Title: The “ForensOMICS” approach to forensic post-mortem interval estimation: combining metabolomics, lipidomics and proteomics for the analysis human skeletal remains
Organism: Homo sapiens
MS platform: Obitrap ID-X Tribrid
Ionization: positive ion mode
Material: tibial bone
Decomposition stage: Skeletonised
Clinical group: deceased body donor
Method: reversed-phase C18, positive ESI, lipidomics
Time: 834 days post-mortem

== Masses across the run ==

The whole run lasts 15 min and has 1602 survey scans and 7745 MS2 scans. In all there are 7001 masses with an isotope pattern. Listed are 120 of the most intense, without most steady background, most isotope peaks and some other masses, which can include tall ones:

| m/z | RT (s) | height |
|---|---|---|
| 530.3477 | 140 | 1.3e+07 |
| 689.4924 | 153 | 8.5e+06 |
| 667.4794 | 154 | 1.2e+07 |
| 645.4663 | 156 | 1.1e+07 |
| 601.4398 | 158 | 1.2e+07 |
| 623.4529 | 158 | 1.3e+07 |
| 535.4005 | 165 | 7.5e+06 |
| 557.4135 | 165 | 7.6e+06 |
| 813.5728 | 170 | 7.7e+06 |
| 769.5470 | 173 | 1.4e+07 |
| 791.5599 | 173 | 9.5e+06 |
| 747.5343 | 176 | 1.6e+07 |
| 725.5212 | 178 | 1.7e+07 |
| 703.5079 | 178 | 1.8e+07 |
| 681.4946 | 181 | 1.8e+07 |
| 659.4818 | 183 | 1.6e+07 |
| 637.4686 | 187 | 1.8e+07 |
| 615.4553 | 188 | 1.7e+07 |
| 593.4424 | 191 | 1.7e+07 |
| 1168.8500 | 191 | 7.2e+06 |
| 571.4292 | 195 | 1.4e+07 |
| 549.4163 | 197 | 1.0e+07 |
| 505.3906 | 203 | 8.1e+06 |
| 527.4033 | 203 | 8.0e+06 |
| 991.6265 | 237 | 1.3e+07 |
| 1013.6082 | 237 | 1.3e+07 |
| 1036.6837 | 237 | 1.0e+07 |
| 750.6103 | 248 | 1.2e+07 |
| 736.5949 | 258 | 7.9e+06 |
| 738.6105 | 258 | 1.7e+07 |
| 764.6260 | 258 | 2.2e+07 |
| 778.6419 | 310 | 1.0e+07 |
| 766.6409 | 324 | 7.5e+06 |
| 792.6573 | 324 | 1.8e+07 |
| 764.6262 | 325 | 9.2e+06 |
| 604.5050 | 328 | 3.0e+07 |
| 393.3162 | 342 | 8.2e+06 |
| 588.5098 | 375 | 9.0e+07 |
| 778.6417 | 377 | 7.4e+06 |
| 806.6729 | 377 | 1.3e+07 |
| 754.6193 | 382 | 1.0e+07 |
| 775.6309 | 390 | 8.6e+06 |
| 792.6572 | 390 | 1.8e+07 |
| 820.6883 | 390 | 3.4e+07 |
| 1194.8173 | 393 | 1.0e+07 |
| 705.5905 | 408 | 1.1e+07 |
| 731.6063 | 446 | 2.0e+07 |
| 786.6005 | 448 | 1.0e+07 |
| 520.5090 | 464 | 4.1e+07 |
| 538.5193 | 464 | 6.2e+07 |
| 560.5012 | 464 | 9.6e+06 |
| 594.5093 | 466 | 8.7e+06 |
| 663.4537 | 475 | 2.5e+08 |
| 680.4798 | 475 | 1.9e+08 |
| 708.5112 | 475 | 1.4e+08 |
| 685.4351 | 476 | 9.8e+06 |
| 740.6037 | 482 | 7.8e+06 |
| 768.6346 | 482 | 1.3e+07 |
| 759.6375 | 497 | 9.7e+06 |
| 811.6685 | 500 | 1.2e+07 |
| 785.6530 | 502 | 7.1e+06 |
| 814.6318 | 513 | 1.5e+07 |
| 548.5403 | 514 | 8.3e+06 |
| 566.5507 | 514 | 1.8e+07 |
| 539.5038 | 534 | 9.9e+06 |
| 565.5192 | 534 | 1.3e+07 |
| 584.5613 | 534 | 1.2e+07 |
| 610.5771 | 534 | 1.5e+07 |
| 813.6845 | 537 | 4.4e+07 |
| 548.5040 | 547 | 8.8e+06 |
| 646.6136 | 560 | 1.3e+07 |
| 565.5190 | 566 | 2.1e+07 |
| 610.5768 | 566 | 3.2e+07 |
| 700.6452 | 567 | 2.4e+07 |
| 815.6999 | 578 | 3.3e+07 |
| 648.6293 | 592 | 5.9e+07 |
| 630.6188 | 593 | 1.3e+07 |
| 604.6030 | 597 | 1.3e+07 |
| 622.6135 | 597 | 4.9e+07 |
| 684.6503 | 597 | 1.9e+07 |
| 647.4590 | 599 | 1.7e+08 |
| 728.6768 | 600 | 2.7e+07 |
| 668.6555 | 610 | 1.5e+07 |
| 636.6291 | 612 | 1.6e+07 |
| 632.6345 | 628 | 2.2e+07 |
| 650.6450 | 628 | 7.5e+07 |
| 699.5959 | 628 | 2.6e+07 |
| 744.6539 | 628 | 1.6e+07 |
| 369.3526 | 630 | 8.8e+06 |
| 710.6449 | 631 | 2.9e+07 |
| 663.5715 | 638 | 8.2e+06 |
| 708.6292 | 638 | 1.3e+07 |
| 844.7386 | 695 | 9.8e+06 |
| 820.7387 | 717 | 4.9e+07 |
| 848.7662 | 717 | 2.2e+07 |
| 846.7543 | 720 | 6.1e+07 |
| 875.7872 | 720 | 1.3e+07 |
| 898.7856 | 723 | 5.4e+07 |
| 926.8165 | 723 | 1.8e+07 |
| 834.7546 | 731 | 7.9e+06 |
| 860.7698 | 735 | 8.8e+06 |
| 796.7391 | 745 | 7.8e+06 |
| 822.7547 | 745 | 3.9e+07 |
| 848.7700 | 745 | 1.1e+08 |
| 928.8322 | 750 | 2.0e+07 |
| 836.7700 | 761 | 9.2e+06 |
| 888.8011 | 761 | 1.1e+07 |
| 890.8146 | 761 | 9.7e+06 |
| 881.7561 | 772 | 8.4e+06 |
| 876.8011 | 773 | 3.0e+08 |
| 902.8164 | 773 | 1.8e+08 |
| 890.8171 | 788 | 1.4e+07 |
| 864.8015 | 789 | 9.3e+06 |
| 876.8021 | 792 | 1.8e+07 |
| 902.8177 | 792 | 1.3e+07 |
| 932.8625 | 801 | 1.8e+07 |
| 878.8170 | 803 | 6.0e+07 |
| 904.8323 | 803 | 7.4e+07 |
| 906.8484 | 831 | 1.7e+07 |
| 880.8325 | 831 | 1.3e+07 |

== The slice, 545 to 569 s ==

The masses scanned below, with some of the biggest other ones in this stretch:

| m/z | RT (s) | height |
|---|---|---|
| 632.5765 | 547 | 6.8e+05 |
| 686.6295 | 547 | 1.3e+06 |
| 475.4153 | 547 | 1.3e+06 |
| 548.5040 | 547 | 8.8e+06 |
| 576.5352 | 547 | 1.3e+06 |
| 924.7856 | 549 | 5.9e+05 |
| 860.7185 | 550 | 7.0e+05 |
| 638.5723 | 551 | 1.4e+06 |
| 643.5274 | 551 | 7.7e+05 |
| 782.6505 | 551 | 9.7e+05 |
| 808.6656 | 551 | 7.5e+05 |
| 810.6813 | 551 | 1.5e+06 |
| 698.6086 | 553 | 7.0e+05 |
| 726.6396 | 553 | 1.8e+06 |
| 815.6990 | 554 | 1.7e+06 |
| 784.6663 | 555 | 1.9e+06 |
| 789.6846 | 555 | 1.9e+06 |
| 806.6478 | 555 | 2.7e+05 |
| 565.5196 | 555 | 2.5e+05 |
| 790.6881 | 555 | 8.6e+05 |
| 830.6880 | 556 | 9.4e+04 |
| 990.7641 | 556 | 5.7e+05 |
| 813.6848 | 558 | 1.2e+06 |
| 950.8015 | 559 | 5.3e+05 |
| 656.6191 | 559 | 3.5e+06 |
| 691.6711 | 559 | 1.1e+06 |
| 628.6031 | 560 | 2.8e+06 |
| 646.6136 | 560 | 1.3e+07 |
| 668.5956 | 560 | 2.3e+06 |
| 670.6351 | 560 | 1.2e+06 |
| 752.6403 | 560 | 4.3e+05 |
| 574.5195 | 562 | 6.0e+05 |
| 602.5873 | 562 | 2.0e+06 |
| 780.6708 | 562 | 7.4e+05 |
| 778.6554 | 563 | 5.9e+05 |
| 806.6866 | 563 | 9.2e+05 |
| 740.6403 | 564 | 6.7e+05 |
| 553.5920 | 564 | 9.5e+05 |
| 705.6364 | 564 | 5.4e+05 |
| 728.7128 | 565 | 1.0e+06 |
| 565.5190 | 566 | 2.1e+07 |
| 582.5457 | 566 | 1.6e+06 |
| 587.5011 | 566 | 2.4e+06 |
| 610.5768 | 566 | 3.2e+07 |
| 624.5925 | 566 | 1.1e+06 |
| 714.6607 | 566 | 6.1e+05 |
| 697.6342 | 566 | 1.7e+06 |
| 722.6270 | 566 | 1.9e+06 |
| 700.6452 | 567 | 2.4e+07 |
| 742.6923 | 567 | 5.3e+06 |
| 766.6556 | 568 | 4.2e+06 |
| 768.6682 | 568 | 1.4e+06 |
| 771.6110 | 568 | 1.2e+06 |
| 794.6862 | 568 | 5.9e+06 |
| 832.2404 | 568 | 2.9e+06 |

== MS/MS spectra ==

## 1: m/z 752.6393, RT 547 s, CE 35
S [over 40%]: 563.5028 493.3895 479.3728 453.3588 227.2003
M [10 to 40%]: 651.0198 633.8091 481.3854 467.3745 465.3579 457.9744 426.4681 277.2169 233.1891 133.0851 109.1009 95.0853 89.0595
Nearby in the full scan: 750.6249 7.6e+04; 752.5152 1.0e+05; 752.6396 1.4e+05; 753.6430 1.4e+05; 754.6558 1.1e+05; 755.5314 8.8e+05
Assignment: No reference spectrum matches. Formula: undetermined. Low-mass fragments fit 109.1009 C8H13+, 95.0853 C7H11+, 89.0595 C4H9O2+.

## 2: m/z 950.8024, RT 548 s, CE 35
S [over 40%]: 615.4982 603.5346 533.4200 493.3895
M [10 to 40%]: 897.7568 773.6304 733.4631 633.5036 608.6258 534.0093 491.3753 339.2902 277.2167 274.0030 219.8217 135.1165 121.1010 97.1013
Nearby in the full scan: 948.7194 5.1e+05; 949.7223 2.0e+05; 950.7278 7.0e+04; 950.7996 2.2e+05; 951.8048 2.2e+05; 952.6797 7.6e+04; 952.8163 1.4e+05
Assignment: Ion formula probably C57H108NO9+.
Peak assignments: 97.1013 = C7H13+; 121.1010 = C9H13+; 135.1165 = C10H15+; 277.2167 = C18H29O2+; 339.2902 = C21H39O3+; 491.3753 = C33H49NO2+•; 493.3895 = C30H53O5+; 533.4200 = C33H57O5+; 603.5346 = C39H71O4+; 608.6258 = C44H80+•

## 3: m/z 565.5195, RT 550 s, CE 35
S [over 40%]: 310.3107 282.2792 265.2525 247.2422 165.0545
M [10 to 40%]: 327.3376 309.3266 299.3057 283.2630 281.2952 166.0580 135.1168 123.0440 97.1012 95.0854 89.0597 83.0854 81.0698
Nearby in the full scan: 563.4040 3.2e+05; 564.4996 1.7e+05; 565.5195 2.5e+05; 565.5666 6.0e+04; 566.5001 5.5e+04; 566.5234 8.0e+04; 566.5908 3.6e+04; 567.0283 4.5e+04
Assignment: Ion formula probably C36H69O4+.
Peak assignments: 81.0698 = C6H9+; 83.0854 = C6H11+; 95.0854 = C7H11+; 97.1012 = C7H13+; 123.0440 = C7H7O2+; 135.1168 = C10H15+; 247.2422 = C18H31+; 265.2525 = C18H33O+; 283.2630 = C18H35O2+

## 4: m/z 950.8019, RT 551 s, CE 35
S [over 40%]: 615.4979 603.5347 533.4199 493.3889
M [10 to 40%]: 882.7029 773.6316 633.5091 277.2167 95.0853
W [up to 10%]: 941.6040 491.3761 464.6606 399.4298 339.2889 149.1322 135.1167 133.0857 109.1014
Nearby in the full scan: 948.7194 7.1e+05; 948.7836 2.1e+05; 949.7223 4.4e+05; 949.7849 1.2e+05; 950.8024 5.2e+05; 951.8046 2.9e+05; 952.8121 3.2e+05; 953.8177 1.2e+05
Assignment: Ion formula probably C57H108NO9+.
Peak assignments: 95.0853 = C7H11+; 109.1014 = C8H13+; 135.1167 = C10H15+; 149.1322 = C11H17+; 277.2167 = C18H29O2+; 339.2889 = C21H39O3+; 493.3889 = C30H53O5+; 533.4199 = C33H57O5+; 603.5347 = C39H71O4+; 633.5091 = C39H69O6+

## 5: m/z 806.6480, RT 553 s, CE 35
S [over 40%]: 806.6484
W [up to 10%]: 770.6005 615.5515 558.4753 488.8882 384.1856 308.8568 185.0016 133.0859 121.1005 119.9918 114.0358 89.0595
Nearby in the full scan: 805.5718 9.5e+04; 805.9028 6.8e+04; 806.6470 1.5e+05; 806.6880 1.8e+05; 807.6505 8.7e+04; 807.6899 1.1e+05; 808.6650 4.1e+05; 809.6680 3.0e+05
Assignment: The ion is C46H89NNaO8+. Another ion of the same compound would help confirm this. The spectrum may be mixed.

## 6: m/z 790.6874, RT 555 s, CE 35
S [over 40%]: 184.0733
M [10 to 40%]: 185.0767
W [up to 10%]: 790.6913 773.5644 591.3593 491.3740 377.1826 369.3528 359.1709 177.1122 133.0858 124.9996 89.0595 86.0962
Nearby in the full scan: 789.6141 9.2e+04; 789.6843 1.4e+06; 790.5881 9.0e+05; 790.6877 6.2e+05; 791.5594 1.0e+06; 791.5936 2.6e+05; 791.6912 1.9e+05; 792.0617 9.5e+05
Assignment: [M+H]+ of SM 40:0;O2, C45H93N2O6P. What was isolated is the M+1 isotope of that ion. The spectrum may be mixed.

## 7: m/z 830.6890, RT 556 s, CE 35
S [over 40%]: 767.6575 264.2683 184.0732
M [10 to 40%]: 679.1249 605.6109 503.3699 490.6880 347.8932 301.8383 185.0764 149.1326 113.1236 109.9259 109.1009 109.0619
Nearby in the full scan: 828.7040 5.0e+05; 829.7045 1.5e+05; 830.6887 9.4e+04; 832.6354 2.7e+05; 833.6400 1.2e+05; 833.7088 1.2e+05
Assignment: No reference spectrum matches. Formula: undetermined. Low-mass fragments fit 149.1326 C11H17+, 109.1009 C8H13+.

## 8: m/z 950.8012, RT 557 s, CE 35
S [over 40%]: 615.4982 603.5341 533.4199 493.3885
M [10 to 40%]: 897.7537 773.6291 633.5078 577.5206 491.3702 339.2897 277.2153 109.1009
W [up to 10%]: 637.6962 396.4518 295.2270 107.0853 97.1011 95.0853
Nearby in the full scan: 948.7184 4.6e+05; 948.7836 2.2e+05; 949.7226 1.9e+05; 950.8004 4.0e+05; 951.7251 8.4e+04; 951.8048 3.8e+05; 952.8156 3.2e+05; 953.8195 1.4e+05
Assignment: Ion formula probably C57H108NO9+.
Peak assignments: 95.0853 = C7H11+; 97.1011 = C7H13+; 107.0853 = C8H11+; 109.1009 = C8H13+; 277.2153 = C18H29O2+; 295.2270 = C18H31O3+; 339.2897 = C21H39O3+; 493.3885 = C30H53O5+; 533.4199 = C33H57O5+; 577.5206 = C37H69O4+; 603.5341 = C39H71O4+; 633.5078 = C39H69O6+; 897.7537 = C57H101O7+ loss of 2 H2O + NH3

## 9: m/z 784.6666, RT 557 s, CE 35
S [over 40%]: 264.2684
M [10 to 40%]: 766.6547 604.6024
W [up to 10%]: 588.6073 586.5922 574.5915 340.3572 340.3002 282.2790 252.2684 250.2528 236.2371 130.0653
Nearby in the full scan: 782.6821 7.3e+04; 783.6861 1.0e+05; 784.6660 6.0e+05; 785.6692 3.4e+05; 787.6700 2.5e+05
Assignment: HexCer 18:1;O2/22:0, C46H89NO8, [M+H]+; hexosylceramide by its class-specific fragments. Double-bond positions are not determined.
Peak assignments: 236.2371 = C16H30N+; 252.2684 = C17H34N+; 264.2684 = C18H34N+; 282.2790 = C18H36NO+; 586.5922 = C40H76NO+; 604.6024 = C40H78NO2+; 766.6547 = C46H88NO7+ loss of H2O

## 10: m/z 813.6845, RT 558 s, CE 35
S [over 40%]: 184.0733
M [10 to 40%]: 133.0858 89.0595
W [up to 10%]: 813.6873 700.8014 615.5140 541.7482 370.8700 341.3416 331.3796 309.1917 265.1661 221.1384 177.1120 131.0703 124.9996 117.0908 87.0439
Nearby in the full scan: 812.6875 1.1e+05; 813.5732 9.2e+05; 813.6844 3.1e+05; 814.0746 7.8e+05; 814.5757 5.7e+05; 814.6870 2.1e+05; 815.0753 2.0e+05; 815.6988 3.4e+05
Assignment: [M+H]+ of SM 42:2;O2, C47H93N2O6P.
Peak assignments: 124.9996 = C2H6O4P+; 184.0733 = C5H15NO4P+; 813.6873 = C47H94N2O6P+ precursor

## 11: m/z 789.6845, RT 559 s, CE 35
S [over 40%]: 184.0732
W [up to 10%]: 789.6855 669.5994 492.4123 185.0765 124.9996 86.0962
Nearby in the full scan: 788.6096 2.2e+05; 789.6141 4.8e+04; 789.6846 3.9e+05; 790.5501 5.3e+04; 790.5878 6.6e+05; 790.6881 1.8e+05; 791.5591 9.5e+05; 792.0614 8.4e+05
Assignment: [M+H]+ of SM 40:0;O2, C45H93N2O6P (rule-based lipid annotation). Only the total of carbons and double bonds is known.
Peak assignments: 86.0962 = C5H12N+; 124.9996 = C2H6O4P+; 184.0732 = C5H15NO4P+; 789.6855 = C45H94N2O6P+ precursor

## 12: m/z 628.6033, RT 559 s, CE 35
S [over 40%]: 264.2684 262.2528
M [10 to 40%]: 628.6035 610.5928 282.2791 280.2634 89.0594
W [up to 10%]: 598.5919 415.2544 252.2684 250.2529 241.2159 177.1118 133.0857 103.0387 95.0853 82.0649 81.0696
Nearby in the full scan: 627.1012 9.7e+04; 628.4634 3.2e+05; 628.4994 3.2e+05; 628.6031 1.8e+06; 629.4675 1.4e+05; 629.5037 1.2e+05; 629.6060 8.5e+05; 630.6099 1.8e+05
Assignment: The ion is C42H78NO2+.
Peak assignments: 82.0649 = C5H8N+; 95.0853 = C7H11+; 250.2529 = C17H32N+; 252.2684 = C17H34N+; 262.2528 = C18H32N+; 264.2684 = C18H34N+; 280.2634 = C18H34NO+; 282.2791 = C18H36NO+; 598.5919 = C41H76NO+ loss of CH2O; 610.5928 = C42H76NO+ loss of H2O; 628.6035 = C42H78NO2+ precursor

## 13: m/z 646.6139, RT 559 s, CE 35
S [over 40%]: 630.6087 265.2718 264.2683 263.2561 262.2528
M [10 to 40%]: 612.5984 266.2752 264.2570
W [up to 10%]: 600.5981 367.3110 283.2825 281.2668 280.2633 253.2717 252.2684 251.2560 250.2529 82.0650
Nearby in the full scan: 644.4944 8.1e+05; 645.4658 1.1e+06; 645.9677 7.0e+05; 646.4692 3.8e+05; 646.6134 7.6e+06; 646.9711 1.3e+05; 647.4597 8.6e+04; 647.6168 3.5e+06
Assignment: [M+H]+ of Cer 42:3;O2, C42H79NO3 (rule-based lipid annotation). Only the total of carbons and double bonds is known.
Peak assignments: 82.0650 = C5H8N+; 250.2529 = C17H32N+; 252.2684 = C17H34N+; 262.2528 = C18H32N+; 264.2683 = C18H34N+; 280.2633 = C18H34NO+

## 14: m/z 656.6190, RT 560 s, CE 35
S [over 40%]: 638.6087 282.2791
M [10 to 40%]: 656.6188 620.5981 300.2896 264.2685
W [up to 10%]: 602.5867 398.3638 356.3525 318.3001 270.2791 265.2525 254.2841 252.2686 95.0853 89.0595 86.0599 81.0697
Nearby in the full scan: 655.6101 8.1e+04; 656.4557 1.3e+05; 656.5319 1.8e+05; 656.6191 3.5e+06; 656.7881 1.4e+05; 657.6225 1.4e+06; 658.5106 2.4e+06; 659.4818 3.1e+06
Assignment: A weak lead: Cer 40:0;O4, C40H81NO5, [M+H]+.
Peak assignments: 252.2686 = C17H34N+; 264.2685 = C18H34N+; 265.2525 = C18H33O+; 282.2791 = C18H36NO+; 300.2896 = C18H38NO2+; 602.5867 = C40H76NO2+ loss of 3 H2O; 620.5981 = C40H78NO3+ loss of 2 H2O; 638.6087 = C40H80NO4+ loss of H2O; 656.6188 = C40H82NO5+ precursor

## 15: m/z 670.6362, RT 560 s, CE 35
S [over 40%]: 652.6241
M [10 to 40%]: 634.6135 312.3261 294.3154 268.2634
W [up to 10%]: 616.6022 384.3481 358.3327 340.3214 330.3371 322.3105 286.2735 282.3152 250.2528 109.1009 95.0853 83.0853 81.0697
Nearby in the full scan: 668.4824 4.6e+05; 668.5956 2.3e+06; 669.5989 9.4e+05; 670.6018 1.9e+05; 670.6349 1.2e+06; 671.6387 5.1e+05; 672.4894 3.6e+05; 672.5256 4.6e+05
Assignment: A weak lead: Cer 41:0;O4, C41H83NO5, [M+H]+.
Peak assignments: 81.0697 = C6H9+; 83.0853 = C6H11+; 95.0853 = C7H11+; 109.1009 = C8H13+; 250.2528 = C17H32N+; 268.2634 = C17H34NO+; 294.3154 = C20H40N+; 312.3261 = C20H42NO+; 384.3481 = C23H46NO3+; 616.6022 = C41H78NO2+ loss of 3 H2O; 634.6135 = C41H80NO3+ loss of 2 H2O; 652.6241 = C41H82NO4+ loss of H2O

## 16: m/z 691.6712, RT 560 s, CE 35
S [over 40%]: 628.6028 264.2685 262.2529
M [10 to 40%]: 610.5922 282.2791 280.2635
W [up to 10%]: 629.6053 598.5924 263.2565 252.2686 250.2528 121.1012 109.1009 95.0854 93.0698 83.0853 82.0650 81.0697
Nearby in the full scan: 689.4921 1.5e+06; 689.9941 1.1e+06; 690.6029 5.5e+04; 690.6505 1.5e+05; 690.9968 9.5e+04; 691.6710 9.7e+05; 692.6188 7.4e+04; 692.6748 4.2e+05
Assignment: Ion C44H87N2O3+, likely [M+NH4]+ of C44H83NO3; structure open.
Peak assignments: 82.0650 = C5H8N+; 250.2528 = C17H32N+; 252.2686 = C17H34N+; 262.2529 = C18H32N+; 264.2685 = C18H34N+; 280.2635 = C18H34NO+; 282.2791 = C18H36NO+; 610.5922 = C42H76NO+; 628.6028 = C42H78NO2+

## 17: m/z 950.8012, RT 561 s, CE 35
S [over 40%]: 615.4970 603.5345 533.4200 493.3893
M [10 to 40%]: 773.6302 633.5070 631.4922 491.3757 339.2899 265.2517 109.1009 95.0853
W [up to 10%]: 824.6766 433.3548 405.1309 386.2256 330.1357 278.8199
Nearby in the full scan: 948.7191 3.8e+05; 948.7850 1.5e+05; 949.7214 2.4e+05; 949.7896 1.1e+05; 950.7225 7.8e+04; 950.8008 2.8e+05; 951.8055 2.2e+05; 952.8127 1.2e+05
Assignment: Ion formula probably C57H108NO9+.
Peak assignments: 95.0853 = C7H11+; 109.1009 = C8H13+; 265.2517 = C18H33O+; 339.2899 = C21H39O3+; 491.3757 = C33H49NO2+•; 493.3893 = C30H53O5+; 533.4200 = C33H57O5+; 603.5345 = C39H71O4+; 633.5070 = C39H69O6+

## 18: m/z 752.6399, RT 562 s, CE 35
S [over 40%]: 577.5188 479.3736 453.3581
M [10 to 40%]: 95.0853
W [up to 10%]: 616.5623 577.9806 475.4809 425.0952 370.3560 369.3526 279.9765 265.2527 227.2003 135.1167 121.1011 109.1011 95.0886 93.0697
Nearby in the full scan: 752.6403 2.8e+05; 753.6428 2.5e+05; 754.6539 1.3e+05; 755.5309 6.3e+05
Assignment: Ion formula probably C45H86NO7+.
Peak assignments: 95.0853 = C7H11+; 109.1011 = C8H13+; 227.2003 = C14H27O2+; 369.3526 = C27H45+; 453.3581 = C27H49O5+; 479.3736 = C29H51O5+; 577.5188 = C37H69O4+

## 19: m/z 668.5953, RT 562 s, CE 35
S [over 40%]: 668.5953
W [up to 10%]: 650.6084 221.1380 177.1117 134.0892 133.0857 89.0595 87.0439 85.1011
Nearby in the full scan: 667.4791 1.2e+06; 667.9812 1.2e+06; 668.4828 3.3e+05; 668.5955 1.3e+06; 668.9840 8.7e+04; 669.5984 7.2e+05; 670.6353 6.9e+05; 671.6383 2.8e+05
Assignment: Comes out with scan 13, and together they fit one molecule, C42H79NO3, as [M+H]+ there and [M+Na]+ here. [M+Na]+ of Cer 42:3;O2, C42H79NO3. Another ion of the same compound would help confirm this.
Peak assignments: 85.1011 = C6H13+; 87.0439 = C4H7O2+; 668.5953 = C42H79NNaO3+ precursor

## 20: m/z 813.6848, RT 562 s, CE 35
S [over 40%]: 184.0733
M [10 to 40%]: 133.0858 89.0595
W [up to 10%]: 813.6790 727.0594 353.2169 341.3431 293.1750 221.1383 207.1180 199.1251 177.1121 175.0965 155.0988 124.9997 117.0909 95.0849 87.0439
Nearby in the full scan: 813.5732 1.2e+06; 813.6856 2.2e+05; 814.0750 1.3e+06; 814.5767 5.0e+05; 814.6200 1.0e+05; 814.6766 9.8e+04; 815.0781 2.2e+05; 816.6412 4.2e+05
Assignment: [M+H]+ of SM 42:2;O2, C47H93N2O6P.
Peak assignments: 87.0439 = C4H7O2+; 124.9997 = C2H6O4P+; 184.0733 = C5H15NO4P+; 813.6790 = C47H94N2O6P+ precursor

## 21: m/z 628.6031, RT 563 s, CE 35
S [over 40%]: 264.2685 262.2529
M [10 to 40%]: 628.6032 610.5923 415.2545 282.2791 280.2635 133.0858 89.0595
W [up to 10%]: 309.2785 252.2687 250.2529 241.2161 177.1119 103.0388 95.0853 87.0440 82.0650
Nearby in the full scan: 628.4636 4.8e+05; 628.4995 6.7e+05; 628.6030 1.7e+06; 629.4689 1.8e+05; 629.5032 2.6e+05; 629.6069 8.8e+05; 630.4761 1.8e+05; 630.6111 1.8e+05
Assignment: Comes out with scan 13, and the two masses fit one molecule, C42H79NO3, as [M+H]+ there and [M+H-H2O]+ here. So this ion is probably C42H78NO2+.
Peak assignments: 82.0650 = C5H8N+; 241.2161 = C15H29O2+; 250.2529 = C17H32N+; 252.2687 = C17H34N+; 262.2529 = C18H32N+; 264.2685 = C18H34N+; 280.2635 = C18H34NO+; 282.2791 = C18H36NO+; 610.5923 = C42H76NO+ loss of H2O; 628.6032 = C42H78NO2+ precursor

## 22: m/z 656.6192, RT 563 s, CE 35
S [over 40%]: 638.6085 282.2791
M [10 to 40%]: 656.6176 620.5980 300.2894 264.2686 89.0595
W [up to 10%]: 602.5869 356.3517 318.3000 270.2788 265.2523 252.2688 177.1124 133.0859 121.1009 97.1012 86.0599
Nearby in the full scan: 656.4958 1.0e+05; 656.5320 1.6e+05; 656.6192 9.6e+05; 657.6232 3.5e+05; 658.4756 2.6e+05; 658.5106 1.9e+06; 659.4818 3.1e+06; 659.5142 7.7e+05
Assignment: A weak lead: Cer 40:0;O4, C40H81NO5, [M+H]+.
Peak assignments: 264.2686 = C18H34N+; 265.2523 = C18H33O+; 282.2791 = C18H36NO+; 300.2894 = C18H38NO2+; 602.5869 = C40H76NO2+ loss of 3 H2O; 620.5980 = C40H78NO3+ loss of 2 H2O; 638.6085 = C40H80NO4+ loss of H2O; 656.6176 = C40H82NO5+ precursor

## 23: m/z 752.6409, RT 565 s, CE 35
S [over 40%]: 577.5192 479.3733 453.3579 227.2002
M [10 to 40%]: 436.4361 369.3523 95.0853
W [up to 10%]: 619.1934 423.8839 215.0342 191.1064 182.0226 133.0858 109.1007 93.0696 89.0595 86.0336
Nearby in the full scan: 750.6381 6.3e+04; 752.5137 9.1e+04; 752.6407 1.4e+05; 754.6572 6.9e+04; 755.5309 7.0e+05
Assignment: Ion formula probably C45H86NO7+.
Peak assignments: 93.0696 = C7H9+; 95.0853 = C7H11+; 109.1007 = C8H13+; 191.1064 = C12H15O2+; 227.2002 = C14H27O2+; 369.3523 = C27H45+; 453.3579 = C27H49O5+; 479.3733 = C29H51O5+; 577.5192 = C37H69O4+

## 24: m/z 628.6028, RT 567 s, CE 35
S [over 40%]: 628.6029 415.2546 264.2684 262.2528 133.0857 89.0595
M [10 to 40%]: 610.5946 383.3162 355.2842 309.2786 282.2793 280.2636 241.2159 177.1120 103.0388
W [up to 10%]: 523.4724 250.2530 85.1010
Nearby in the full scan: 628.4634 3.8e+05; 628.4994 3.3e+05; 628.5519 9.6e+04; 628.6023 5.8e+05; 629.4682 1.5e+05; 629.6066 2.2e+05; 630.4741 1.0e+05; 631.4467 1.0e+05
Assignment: Comes out with scan 13, and together they fit one molecule, C42H79NO3, as [M+H]+ there and [M+H-H2O]+ here. So this ion is probably C42H78NO2+.
Peak assignments: 85.1010 = C6H13+; 241.2159 = C15H29O2+; 250.2530 = C17H32N+; 262.2528 = C18H32N+; 264.2684 = C18H34N+; 280.2636 = C18H34NO+; 282.2793 = C18H36NO+; 309.2786 = C20H37O2+; 628.6029 = C42H78NO2+ precursor

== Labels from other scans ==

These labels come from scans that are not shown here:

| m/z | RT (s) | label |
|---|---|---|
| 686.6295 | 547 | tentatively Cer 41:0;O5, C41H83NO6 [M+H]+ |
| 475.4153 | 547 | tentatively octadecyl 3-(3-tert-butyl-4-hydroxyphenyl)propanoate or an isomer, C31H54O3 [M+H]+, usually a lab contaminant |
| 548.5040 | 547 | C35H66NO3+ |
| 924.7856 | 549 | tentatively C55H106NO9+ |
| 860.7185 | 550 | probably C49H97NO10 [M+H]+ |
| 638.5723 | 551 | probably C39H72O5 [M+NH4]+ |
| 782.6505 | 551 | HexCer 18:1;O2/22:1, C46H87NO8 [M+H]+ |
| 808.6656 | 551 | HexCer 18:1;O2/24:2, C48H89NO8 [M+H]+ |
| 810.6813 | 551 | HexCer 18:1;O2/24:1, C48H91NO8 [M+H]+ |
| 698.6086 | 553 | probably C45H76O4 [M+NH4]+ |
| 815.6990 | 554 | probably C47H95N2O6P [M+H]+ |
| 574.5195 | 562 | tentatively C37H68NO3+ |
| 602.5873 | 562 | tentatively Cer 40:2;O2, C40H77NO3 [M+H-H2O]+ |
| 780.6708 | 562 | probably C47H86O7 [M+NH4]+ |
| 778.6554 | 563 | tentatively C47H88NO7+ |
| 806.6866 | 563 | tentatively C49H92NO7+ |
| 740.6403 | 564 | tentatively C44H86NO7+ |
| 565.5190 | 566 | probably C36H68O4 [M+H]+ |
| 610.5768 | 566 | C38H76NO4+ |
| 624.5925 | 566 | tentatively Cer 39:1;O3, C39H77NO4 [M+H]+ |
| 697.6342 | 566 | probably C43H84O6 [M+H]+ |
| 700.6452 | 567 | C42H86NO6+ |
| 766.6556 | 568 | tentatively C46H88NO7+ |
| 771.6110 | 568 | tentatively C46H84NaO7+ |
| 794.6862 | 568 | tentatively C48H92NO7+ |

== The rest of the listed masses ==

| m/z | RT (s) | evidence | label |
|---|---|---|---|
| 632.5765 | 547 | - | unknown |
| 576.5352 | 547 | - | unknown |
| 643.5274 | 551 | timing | probably [M+Na]+ of the molecule that gives 638.5723 (C39H72O5) |
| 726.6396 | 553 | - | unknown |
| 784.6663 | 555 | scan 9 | HexCer 18:1;O2/22:0, C46H89NO8 [M+H]+ |
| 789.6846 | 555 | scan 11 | SM 40:0;O2, C45H93N2O6P [M+H]+ |
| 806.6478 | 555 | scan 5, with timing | probably [M+Na]+ of the molecule that gives 784.6663 (HexCer 18:1;O2/22:0) |
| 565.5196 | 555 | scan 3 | tentatively C36H69O4+ |
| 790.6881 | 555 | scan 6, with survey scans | probably an isotope peak of 789.6846 |
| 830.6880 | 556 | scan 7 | unknown |
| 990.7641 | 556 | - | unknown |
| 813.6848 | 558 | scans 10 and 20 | SM 42:2;O2, C47H93N2O6P [M+H]+ |
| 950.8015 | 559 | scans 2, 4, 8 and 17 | tentatively C57H108NO9+ |
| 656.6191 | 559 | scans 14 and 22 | tentatively Cer 40:0;O4, C40H81NO5 [M+H]+ |
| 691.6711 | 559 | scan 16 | probably C44H83NO3 [M+NH4]+ |
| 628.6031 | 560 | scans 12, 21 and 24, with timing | probably [M+H-H2O]+ of the molecule that gives 646.6136 (Cer 42:3;O2) |
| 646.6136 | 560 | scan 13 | Cer 42:3;O2, C42H79NO3 [M+H]+ |
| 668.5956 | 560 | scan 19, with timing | probably [M+Na]+ of the molecule that gives 646.6136 (Cer 42:3;O2) |
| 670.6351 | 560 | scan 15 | tentatively Cer 41:0;O4, C41H83NO5 [M+H]+ |
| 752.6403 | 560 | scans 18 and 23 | tentatively C45H86NO7+ |
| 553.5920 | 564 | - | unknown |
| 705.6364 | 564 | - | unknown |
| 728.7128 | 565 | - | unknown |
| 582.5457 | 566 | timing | probably [M+NH4]+ of the molecule that gives 565.5190 (C36H68O4) |
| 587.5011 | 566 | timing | probably [M+Na]+ of the molecule that gives 565.5190 (C36H68O4) |
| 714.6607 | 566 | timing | probably [M+NH4]+ of the molecule that gives 697.6342 (C43H84O6) |
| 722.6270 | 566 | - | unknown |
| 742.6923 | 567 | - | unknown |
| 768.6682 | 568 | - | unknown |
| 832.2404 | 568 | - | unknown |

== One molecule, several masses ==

- At 551 s, 2 masses probably come from one molecule, C39H72O5: 638.5723 [M+NH4]+ and 643.5274 [M+Na]+.
- At 555 s, 2 masses probably come from one molecule, HexCer 18:1;O2/22:0 (C46H89NO8): 784.6663 [M+H]+ and 806.6478 [M+Na]+.
- At 560 s, 3 masses probably come from one molecule, Cer 42:3;O2 (C42H79NO3): 646.6136 [M+H]+, 668.5956 [M+Na]+ and 628.6031 [M+H-H2O]+.
- At 566 s, 3 masses probably come from one molecule, C36H68O4: 565.5190 [M+H]+, 587.5011 [M+Na]+ and 582.5457 [M+NH4]+.
- At 566 s, 2 masses probably come from one molecule, C43H84O6: 697.6342 [M+H]+ and 714.6607 [M+NH4]+.